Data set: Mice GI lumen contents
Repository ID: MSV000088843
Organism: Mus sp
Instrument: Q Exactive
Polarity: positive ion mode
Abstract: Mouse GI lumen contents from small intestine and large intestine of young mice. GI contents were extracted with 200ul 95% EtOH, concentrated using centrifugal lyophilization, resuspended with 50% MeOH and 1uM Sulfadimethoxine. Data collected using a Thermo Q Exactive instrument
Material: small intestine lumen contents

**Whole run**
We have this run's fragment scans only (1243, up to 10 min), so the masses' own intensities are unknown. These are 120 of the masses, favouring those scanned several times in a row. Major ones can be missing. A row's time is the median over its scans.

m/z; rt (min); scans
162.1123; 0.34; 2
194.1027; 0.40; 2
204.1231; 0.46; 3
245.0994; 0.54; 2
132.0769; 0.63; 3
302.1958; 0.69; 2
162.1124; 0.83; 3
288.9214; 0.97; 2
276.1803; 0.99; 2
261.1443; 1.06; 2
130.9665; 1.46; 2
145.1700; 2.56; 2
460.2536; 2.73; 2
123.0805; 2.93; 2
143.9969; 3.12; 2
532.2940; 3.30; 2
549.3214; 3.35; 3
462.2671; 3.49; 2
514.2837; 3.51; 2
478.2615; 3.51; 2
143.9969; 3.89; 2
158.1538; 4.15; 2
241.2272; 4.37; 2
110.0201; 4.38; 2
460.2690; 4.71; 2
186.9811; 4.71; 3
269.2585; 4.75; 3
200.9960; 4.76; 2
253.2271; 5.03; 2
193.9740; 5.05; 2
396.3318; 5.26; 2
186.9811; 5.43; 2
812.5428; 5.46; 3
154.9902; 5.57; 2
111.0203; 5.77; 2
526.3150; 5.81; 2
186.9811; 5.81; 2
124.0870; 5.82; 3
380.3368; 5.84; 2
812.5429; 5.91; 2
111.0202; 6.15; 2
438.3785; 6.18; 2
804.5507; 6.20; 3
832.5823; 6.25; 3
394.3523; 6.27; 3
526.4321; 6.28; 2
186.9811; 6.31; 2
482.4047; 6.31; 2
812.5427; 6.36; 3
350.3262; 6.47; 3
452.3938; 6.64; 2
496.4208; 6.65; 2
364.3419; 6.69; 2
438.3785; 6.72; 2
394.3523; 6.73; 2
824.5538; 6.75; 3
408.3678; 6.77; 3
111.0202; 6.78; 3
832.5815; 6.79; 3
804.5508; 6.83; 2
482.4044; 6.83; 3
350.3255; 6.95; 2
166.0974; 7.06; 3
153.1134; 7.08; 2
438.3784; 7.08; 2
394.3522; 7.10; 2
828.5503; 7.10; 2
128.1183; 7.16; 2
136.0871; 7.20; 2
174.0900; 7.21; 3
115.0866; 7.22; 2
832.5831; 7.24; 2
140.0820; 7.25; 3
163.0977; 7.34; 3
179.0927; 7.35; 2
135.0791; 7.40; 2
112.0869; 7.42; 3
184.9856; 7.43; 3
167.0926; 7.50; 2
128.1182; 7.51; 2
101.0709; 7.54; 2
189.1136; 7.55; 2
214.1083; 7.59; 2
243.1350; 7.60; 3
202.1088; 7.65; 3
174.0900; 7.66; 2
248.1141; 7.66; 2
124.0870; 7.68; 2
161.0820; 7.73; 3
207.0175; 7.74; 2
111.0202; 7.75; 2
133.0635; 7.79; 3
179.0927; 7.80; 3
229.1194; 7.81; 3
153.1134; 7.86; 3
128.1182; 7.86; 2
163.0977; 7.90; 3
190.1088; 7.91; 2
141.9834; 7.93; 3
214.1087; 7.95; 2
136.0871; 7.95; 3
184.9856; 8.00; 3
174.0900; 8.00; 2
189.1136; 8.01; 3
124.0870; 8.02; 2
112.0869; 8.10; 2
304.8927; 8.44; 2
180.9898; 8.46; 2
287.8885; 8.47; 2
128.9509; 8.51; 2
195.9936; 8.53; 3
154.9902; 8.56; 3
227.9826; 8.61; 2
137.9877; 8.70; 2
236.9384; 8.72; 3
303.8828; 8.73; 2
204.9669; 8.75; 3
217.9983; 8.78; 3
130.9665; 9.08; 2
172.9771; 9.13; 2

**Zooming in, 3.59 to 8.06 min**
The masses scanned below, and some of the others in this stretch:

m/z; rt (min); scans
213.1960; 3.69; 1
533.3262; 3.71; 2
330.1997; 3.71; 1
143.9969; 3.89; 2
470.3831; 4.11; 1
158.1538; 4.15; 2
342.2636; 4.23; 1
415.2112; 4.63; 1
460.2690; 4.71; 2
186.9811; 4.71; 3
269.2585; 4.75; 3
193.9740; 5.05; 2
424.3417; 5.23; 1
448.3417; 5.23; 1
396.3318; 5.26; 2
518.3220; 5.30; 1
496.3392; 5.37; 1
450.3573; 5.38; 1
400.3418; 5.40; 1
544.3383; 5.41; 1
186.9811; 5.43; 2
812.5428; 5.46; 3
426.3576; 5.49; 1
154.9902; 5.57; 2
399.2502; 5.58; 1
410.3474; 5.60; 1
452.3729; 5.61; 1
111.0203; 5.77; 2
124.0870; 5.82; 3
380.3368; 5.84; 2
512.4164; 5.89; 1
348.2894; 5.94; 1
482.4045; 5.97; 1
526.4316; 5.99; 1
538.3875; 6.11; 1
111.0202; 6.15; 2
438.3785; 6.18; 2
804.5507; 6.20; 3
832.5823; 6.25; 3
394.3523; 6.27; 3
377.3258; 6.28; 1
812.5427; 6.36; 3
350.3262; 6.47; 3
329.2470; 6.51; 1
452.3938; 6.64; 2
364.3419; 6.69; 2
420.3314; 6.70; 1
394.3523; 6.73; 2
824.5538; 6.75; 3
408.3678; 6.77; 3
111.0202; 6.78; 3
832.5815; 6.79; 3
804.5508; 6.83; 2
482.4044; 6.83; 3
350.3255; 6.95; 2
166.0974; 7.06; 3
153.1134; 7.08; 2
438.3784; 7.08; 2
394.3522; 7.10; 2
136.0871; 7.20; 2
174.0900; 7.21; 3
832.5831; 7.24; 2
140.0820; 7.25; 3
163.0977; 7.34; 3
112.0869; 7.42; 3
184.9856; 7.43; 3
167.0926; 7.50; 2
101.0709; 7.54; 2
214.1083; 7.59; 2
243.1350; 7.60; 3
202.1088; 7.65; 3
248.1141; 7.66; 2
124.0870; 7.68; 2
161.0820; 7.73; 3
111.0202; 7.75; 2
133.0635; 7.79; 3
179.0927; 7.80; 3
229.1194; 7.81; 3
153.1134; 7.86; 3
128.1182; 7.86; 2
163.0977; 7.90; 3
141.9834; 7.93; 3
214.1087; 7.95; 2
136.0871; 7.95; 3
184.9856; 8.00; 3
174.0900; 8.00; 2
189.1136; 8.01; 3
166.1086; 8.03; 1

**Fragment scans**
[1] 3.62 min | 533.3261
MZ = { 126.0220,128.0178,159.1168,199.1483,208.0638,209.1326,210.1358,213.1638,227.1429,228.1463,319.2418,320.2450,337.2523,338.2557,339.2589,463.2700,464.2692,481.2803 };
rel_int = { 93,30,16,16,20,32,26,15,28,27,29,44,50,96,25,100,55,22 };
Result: Assigned product ions: 464.2692 C22H42NO7S+, 227.1429 C16H19O+, 208.0638 C7H14NO4S+, 199.1483 C15H19+, 159.1168 C12H15+, 126.0220 C2H8NO3S+. Best ion formula, uncertain: C26H49N2O7S+. Class: Steroids and steroid derivatives.

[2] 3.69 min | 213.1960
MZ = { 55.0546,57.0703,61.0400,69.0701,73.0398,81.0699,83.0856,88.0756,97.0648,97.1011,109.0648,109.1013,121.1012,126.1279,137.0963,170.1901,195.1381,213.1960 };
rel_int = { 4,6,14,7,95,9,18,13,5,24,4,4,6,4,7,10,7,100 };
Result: Neutral losses: HNCO to 170.1901. C12H25N2O+; most likely C12H24N2O as [M+H]+. No structure assigned.

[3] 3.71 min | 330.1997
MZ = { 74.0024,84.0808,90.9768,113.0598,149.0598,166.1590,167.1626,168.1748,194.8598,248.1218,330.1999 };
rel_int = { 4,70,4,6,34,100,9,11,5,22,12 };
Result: Low-mass fragments fit 166.1590 C11H20N+, 113.0598 C6H9O2+, 84.0808 C5H10N+. Commonly read as 84.0808 (lysine or pipecolate immonium), though other structures fit.

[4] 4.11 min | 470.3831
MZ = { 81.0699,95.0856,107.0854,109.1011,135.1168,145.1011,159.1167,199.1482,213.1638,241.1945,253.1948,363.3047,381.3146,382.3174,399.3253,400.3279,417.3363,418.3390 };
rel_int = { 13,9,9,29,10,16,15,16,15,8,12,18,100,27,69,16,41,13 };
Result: Fragments: 399.3253 C27H43O2+, 381.3146 C27H41O+. C27H52NO5+; most likely C27H48O5 as [M+NH4]+. No structure assigned. Class: Steroids and steroid derivatives.
Structure candidates for C27H48O5 [M+NH4]+, most likely first:
- 0.14 5beta-Bufol, CC(CCCC(C)(O)CO)C1CCC2C3C(O)CC4CC(O)CCC4(C)C3CC(O)C12C
- 0.08 5b-Cholestane-3a,7a,12a,24,25-pentol, CC(CCC(O)C(C)(C)O)C1CCC2C3C(O)CC4CC(O)CCC4(C)C3CC(O)C12C
- 0.05 5b-Cholestane-3a,7a,12a,23R,25-pentol, CC(CC(O)CC(C)(C)O)C1CCC2C3C(O)CC4CC(O)CCC4(C)C3CC(O)C12C
- 0.04 5beta-cholestane-3alpha,7alpha,12alpha,24,26-pentol, CC(CO)C(O)CCC(C)C1CCC2C3C(O)CC4CC(O)CCC4(C)C3CC(O)C12C
- 0.69 none of these

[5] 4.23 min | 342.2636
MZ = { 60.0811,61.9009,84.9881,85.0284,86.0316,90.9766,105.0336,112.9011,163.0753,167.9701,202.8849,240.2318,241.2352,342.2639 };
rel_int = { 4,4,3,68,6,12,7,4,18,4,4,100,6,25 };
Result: Assigned product ions: 240.2318 C15H30NO+, 163.0753 C10H11O2+, 105.0336 C7H5O+, 85.0284 C4H5O2+. Composition C19H36NO4+; not identified further. Class: Fatty Acyls.

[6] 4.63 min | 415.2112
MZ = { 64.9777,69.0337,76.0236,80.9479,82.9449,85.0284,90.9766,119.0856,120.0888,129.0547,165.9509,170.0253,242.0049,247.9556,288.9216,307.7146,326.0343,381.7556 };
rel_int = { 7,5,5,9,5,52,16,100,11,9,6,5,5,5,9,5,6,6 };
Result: Assigned ions: 129.0547 C6H9O3+, 119.0856 C9H11+, 85.0284 C4H5O2+. Composition C24H31O6+; not identified further.
Structure candidates for C24H30O6 [M+H]+, most likely first:
- 0.10 Austinoneol, C=C1C2(C)CC3=C(C)C4(C=CC(=O)OC4(C)C)CCC3(C)C1(C(=O)OC)C(=O)C2O
- 0.90 none of these

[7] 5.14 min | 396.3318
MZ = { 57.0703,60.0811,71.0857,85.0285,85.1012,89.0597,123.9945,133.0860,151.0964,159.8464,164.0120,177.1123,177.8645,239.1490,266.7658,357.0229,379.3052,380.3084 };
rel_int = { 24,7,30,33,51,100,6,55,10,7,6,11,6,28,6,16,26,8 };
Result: Fragment formulas: 133.0860 C6H13O3+, 89.0597 C4H9O2+, 85.1012 C6H13+, 85.0285 C4H5O2+. C20H46NO6+; most likely C20H42O6 as [M+NH4]+. No structure assigned. Class: Organooxygen compounds.
Structure candidates for C20H42O6 [M+NH4]+, most likely first:
- 0.52 2-[2-[2-[2-(2-decoxyethoxy)ethoxy]ethoxy]ethoxy]ethanol, CCCCCCCCCCOCCOCCOCCOCCOCCO
- 0.06 CCCCC(C)CCCCOCCOCCOCCOCCOCCO
- 0.05 CCCCCCC(C)CCOCCOCCOCCOCCOCCO
- 0.04 CC(C)CCCCCCCOCCOCCOCCOCCOCCO
- 0.04 CCCCCC(C)CCCOCCOCCOCCOCCOCCO
- 0.29 none of these

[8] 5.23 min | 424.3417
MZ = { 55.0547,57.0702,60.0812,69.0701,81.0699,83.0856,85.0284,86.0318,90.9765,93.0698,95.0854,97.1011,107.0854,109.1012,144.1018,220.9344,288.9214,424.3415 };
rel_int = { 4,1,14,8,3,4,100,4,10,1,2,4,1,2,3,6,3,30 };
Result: Peaks explained: 85.0284 C4H5O2+, 69.0701 C5H9+, 60.0812 C3H10N+. Composition C25H46NO4+; not identified further. Class: Fatty Acyls.

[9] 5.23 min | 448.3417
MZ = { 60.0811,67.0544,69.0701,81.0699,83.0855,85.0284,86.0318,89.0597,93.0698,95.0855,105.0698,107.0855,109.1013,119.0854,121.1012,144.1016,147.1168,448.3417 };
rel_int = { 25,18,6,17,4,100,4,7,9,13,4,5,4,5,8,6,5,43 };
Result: Marker ions: 85.0284 acylcarnitine marker, 60.0811 protonated trimethylamine. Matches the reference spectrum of CAR 20:4: C27H45NO4, ion [M+H]+. (acylcarnitine)

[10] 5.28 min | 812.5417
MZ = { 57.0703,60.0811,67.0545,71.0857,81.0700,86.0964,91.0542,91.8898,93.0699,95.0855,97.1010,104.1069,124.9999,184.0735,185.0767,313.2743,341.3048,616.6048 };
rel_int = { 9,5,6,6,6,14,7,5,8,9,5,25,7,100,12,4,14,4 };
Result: Assigned product ions: 341.3048 C21H41O3+, 184.0735 C5H15NO4P+, 104.1069 C5H14NO+, 95.0855 C7H11+, 86.0964 C5H12N+, 57.0703 C4H9+. Composition C44H79NO10P+; not identified further. Class: Glycerophospholipids.

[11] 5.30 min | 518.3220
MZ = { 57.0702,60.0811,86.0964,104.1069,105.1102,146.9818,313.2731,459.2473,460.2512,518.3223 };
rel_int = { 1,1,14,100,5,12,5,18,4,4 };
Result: Lipid LPC 16:0 (C24H50NO7P, [M+Na]+), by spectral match. Compound class: lysophosphatidylcholine.

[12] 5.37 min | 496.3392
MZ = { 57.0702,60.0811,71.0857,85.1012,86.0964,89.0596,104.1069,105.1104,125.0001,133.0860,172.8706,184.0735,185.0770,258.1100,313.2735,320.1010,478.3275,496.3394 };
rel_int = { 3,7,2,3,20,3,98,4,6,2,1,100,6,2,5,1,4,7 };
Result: Elutes with scan 11, and the two masses fit one molecule, C24H50NO7P, as [M+Na]+ there and [M+H]+ here. Assigned ions: 184.0735 C5H15NO4P+, 104.1069 C5H14NO+. LPC 16:0, C24H50NO7P, [M+H]+; lysophosphatidylcholine by its class-specific fragments. Branching and the place of the chain on the backbone are not determined.

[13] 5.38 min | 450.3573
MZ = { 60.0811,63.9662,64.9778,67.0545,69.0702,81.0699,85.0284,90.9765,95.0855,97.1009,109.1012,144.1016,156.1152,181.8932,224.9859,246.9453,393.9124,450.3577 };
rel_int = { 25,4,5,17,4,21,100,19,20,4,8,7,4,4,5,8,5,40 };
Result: Peaks explained: 85.0284 C4H5O2+, 81.0699 C6H9+, 60.0811 C3H10N+. Composition C27H48NO4+; not identified further. Class: Fatty Acyls.

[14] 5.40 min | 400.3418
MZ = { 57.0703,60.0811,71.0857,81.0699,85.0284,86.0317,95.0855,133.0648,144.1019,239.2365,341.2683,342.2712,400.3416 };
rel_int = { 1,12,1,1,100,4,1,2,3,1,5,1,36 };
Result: Fragment formulas: 341.2683 C20H37O4+, 85.0284 C4H5O2+, 60.0811 C3H10N+. Composition C23H46NO4+; not identified further. Class: Fatty Acyls.

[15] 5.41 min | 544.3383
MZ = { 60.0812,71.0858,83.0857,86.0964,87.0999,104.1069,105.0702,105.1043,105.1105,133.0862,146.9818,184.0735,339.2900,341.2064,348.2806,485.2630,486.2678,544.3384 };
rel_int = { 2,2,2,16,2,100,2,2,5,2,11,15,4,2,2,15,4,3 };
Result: Fragment formulas: 485.2630 C23H43NaO7P+, 146.9818 C2H5NaO4P+, 104.1069 C5H14NO+, 86.0964 C5H12N+. [M+Na]+ of C26H52NO7P. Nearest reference: LPC 18:1; the fit is partial. Belongs to lysophosphatidylcholine.

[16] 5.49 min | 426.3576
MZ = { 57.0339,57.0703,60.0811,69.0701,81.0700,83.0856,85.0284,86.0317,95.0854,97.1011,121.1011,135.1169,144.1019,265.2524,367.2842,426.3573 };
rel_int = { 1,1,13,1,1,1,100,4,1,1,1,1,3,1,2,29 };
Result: Peaks explained: 85.0284 C4H5O2+, 60.0811 C3H10N+. Composition C25H48NO4+; not identified further. Class: Fatty Acyls.

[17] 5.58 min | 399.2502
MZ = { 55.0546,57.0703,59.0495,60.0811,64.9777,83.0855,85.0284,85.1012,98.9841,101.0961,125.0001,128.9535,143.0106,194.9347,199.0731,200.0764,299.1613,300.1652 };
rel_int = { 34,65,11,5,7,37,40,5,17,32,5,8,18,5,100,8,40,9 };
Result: Peaks explained: 299.1613 C12H28O6P+, 199.0731 C6H16O5P+, 85.0284 C4H5O2+, 83.0855 C6H11+, 57.0703 C4H9+, 55.0546 C4H7+. Composition C18H40O7P+; not identified further. Class: Organic phosphoric acids and derivatives.

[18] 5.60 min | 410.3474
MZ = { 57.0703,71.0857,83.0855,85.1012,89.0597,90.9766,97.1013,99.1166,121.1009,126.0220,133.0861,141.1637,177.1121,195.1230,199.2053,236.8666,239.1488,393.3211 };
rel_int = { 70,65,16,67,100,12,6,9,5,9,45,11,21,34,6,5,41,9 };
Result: Fragments: 85.1012 C6H13+, 71.0857 C5H11+, 57.0703 C4H9+. C21H48NO6+; most likely C21H44O6 as [M+NH4]+. No structure assigned. Class: Organooxygen compounds.
Structure candidates for C21H44O6 [M+NH4]+, most likely first:
- 0.09 CCCCCCCCCCOCC(C)OCCOCCOCCOCCO (in silico)
- 0.05 CCCCCCCCCCOCCCOCCOCCOCCOCCO (in silico)
- 0.86 none of these

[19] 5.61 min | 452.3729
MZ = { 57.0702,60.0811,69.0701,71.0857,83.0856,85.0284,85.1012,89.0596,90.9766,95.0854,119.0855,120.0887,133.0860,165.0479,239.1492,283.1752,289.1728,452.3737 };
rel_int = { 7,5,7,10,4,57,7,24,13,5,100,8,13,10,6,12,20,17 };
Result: Fragment formulas: 119.0855 C9H11+, 85.0284 C4H5O2+. Composition C27H50NO4+; not identified further. Class: Fatty Acyls.

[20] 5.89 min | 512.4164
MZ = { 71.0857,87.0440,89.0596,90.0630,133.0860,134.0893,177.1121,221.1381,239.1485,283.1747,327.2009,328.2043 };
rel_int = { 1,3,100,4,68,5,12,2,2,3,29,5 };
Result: Peaks explained: 327.2009 C14H31O8+, 133.0860 C6H13O3+, 89.0596 C4H9O2+. C26H58NO8+; most likely C26H54O8 as [M+NH4]+. No structure assigned. Class: Organooxygen compounds.

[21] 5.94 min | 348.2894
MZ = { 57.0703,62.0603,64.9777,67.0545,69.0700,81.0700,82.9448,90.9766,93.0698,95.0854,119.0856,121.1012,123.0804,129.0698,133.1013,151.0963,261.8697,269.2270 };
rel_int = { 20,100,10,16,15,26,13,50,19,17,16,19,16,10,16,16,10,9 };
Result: Fragment formulas: 93.0698 C7H9+, 81.0700 C6H9+, 62.0603 C2H8NO+, 57.0703 C4H9+. Lipid: NAE 20:4 (C22H37NO2, [M+H]+).

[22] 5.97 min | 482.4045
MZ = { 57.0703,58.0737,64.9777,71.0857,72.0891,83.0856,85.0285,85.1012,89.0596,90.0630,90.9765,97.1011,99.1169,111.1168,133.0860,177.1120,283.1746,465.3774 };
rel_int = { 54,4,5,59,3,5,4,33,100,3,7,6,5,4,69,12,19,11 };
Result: Fragments: 283.1746 C12H27O7+, 85.1012 C6H13+, 71.0857 C5H11+, 57.0703 C4H9+. C25H56NO7+; most likely C25H52O7 as [M+NH4]+. No structure assigned. Class: Organooxygen compounds.

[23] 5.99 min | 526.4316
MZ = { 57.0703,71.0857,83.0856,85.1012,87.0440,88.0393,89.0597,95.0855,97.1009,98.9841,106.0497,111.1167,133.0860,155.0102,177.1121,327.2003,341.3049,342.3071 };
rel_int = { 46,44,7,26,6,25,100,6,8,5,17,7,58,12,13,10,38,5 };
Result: Composition C27H60NO8+; not identified further. Class: Organooxygen compounds.

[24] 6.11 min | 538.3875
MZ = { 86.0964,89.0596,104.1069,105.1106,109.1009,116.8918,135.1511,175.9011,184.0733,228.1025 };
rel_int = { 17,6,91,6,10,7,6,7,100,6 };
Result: Fragments: 184.0733 C5H15NO4P+, 104.1069 C5H14NO+, 86.0964 C5H12N+. lysophosphatidylcholine; LPC 19:0; C27H56NO7P; [M+H]+.

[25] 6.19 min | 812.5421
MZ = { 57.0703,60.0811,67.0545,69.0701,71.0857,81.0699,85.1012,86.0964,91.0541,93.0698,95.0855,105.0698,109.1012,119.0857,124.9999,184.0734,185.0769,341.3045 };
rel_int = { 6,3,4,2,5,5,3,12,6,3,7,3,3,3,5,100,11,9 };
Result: Fragments: 184.0734 C5H15NO4P+, 86.0964 C5H12N+. Lipid PS 38:4 (C44H78NO10P, [M+H]+); chains and positions are not fixed.

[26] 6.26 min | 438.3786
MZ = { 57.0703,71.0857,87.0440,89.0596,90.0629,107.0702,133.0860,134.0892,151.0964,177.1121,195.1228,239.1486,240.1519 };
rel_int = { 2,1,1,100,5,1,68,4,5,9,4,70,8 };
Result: Fragment formulas: 239.1486 C10H23O6+, 195.1228 C8H19O5+, 151.0964 C6H15O4+. C23H52NO6+; most likely C23H48O6 as [M+NH4]+. No structure assigned. Class: Organooxygen compounds.
Structure candidates for C23H48O6 [M+NH4]+, most likely first:
- 0.13 2-[2-[2-[2-(2-tridecoxyethoxy)ethoxy]ethoxy]ethoxy]ethanol, CCCCCCCCCCCCCOCCOCCOCCOCCOCCO
- 0.08 CCCCCCCCCCCC(C)OCCOCCOCCOCCOCCO (in silico)
- 0.03 CCCCCCCC(CCCCC)OCCOCCOCCOCCOCCO
- 0.76 none of these

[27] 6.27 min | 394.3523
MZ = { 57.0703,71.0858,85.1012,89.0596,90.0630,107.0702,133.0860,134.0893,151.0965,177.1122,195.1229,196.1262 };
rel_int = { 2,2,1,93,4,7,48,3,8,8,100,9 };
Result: Assigned product ions: 195.1229 C8H19O5+, 151.0965 C6H15O4+, 107.0702 C4H11O3+. C21H48NO5+; most likely C21H44O5 as [M+NH4]+. No structure assigned. Class: Organooxygen compounds.
Structure candidates for C21H44O5 [M+NH4]+, most likely first:
- 0.13 2-[2-[2-(2-tridecoxyethoxy)ethoxy]ethoxy]ethanol, CCCCCCCCCCCCCOCCOCCOCCOCCO
- 0.06 2-[2-[2-(2-tridecan-7-yloxyethoxy)ethoxy]ethoxy]ethanol, CCCCCCC(CCCCCC)OCCOCCOCCOCCO
- 0.04 CCCCCCCCCCCC(C)OCCOCCOCCOCCO (in silico)
- 0.77 none of these

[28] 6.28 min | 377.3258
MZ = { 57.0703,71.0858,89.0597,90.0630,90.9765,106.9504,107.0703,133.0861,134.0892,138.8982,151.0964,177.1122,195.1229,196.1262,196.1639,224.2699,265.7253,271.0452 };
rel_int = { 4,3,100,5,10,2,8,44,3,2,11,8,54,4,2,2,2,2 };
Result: Appears at about the same time as scan 27, and the two masses fit one molecule, C21H44O5, as [M+NH4]+ there and [M+H]+ here. That would make the ion C21H45O5+.
Structure candidates for C21H44O5 [M+H]+, most likely first:
- 0.46 2-[2-[2-(2-tridecoxyethoxy)ethoxy]ethoxy]ethanol, CCCCCCCCCCCCCOCCOCCOCCOCCO
- 0.03 2-[2-[2-[2-(11-methyldodecoxy)ethoxy]ethoxy]ethoxy]ethanol, CC(C)CCCCCCCCCCOCCOCCOCCOCCO
- 0.51 none of these

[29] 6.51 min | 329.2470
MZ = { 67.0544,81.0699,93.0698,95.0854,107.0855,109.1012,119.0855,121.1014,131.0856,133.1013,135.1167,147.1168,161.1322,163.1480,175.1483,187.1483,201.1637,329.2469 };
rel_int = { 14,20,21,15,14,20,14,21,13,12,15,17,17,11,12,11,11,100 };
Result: Fragments: 121.1014 C9H13+, 93.0698 C7H9+, 81.0699 C6H9+. Composition C22H33O2+; not identified further. Class: Fatty Acyls.

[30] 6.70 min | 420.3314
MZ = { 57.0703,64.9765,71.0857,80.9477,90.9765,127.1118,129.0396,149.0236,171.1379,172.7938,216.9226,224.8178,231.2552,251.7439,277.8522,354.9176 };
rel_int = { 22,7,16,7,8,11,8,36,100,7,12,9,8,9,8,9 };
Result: Assigned product ions: 171.1379 C10H19O2+, 127.1118 C8H15O+, 71.0857 C5H11+, 57.0703 C4H9+. C22H46NO6+; most likely C22H42O6 as [M+NH4]+. No structure assigned.
Structure candidates for C22H42O6 [M+NH4]+, most likely first:
- 0.18 2-[2-(2-octanoyloxyethoxy)ethoxy]ethyl octanoate, CCCCCCCC(=O)OCCOCCOCCOC(=O)CCCCCCC
- 0.04 Triethylene glycol bis(2-ethylhexanoate), CCCCC(CC)C(=O)OCCOCCOCCOC(=O)C(CC)CCCC
- 0.78 none of these

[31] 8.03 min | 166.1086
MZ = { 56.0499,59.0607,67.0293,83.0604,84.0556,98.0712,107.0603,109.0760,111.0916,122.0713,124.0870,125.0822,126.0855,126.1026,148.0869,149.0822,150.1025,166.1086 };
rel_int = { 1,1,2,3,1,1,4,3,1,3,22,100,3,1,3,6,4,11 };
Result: Assigned ions: 149.0822 C7H9N4+, 125.0822 C5H9N4+, 124.0870 C6H10N3+. Composition C7H12N5+; not identified further.

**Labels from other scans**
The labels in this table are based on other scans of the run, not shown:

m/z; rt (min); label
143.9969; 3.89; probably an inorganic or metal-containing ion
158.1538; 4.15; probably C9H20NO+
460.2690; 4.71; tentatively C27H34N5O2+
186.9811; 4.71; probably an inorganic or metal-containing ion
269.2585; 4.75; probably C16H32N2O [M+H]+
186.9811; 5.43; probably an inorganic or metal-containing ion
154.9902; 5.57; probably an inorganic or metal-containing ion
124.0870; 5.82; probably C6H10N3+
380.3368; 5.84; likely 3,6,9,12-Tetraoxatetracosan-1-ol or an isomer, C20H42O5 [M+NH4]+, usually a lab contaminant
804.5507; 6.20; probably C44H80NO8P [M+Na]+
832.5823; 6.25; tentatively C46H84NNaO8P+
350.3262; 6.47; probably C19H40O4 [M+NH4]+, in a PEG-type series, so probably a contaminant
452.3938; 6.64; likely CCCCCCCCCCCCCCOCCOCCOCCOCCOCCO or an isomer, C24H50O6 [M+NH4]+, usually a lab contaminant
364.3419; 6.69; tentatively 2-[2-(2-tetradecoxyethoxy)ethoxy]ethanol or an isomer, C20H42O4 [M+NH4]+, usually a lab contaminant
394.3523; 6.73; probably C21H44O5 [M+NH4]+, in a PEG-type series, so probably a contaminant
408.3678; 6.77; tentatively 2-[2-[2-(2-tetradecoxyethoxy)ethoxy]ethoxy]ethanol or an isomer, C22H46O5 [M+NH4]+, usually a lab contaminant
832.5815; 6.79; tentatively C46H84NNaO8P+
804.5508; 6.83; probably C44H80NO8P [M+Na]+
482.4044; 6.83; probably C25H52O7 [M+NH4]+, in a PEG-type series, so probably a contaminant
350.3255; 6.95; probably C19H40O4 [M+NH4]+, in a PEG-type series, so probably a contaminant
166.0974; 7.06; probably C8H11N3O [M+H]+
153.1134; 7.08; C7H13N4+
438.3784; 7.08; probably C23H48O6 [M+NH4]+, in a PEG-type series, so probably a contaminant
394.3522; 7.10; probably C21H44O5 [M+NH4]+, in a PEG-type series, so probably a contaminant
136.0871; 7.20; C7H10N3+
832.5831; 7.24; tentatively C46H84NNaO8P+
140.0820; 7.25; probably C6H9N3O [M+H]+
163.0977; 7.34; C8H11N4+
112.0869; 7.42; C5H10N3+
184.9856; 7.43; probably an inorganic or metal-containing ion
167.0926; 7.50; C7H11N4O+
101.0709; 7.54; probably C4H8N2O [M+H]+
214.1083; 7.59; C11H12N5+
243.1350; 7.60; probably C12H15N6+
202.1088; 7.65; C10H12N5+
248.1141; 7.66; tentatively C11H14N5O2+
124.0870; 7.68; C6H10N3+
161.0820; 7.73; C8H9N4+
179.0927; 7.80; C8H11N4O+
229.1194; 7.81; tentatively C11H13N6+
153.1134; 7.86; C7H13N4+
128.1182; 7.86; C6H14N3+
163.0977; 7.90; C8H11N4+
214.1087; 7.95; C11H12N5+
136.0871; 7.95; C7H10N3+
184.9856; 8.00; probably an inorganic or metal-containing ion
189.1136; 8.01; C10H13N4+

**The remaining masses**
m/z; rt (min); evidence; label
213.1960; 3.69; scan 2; probably C12H24N2O [M+H]+
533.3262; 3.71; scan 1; tentatively C26H49N2O7S+
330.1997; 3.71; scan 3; unassigned
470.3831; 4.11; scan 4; probably C27H48O5 [M+NH4]+
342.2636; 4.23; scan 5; C19H36NO4+
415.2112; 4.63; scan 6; C24H31O6+
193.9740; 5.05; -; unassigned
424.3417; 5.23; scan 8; C25H46NO4+
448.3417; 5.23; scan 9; putatively CAR 20:4, C27H45NO4 [M+H]+
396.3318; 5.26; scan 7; probably C20H42O6 [M+NH4]+
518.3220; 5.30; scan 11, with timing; probably [M+Na]+ of the molecule that gives 496.3392 (LPC 16:0)
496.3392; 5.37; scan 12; LPC 16:0, C24H50NO7P [M+H]+
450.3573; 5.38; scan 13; C27H48NO4+
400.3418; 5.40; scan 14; C23H46NO4+
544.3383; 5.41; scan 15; tentatively LPC 18:1 or an isomer, C26H52NO7P [M+Na]+
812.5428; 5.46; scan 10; C44H79NO10P+
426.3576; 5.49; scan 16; C25H48NO4+
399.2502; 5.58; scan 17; C18H40O7P+
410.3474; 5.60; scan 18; probably C21H44O6 [M+NH4]+
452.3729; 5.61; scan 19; C27H50NO4+
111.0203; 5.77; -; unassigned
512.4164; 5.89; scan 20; probably C26H54O8 [M+NH4]+, in a PEG-type series, so probably a contaminant
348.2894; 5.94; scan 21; NAE 20:4, C22H37NO2 [M+H]+
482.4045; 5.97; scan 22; probably C25H52O7 [M+NH4]+, in a PEG-type series, so probably a contaminant
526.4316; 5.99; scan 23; C27H60NO8+, in a PEG-type series, so probably a contaminant
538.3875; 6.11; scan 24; LPC 19:0, C27H56NO7P [M+H]+
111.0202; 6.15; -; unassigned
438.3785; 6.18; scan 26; probably C23H48O6 [M+NH4]+, in a PEG-type series, so probably a contaminant
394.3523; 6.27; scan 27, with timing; probably [M+NH4]+ of the molecule that gives 377.3258 (C21H44O5)
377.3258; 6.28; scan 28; probably C21H44O5 [M+H]+
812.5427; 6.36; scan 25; PS 38:4, C44H78NO10P [M+H]+
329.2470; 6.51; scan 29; C22H33O2+
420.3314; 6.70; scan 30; probably C22H42O6 [M+NH4]+
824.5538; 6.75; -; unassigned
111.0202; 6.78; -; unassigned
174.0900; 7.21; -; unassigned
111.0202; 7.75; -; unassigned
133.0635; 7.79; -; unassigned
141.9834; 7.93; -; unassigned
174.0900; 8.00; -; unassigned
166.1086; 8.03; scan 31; C7H12N5+

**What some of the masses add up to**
- At 5.37 min, 2 masses probably come from one molecule, LPC 16:0 (C24H50NO7P): 496.3392 [M+H]+ and 518.3220 [M+Na]+.
- At 6.28 min, 2 masses probably come from one molecule, C21H44O5: 377.3258 [M+H]+ and 394.3523 [M+NH4]+.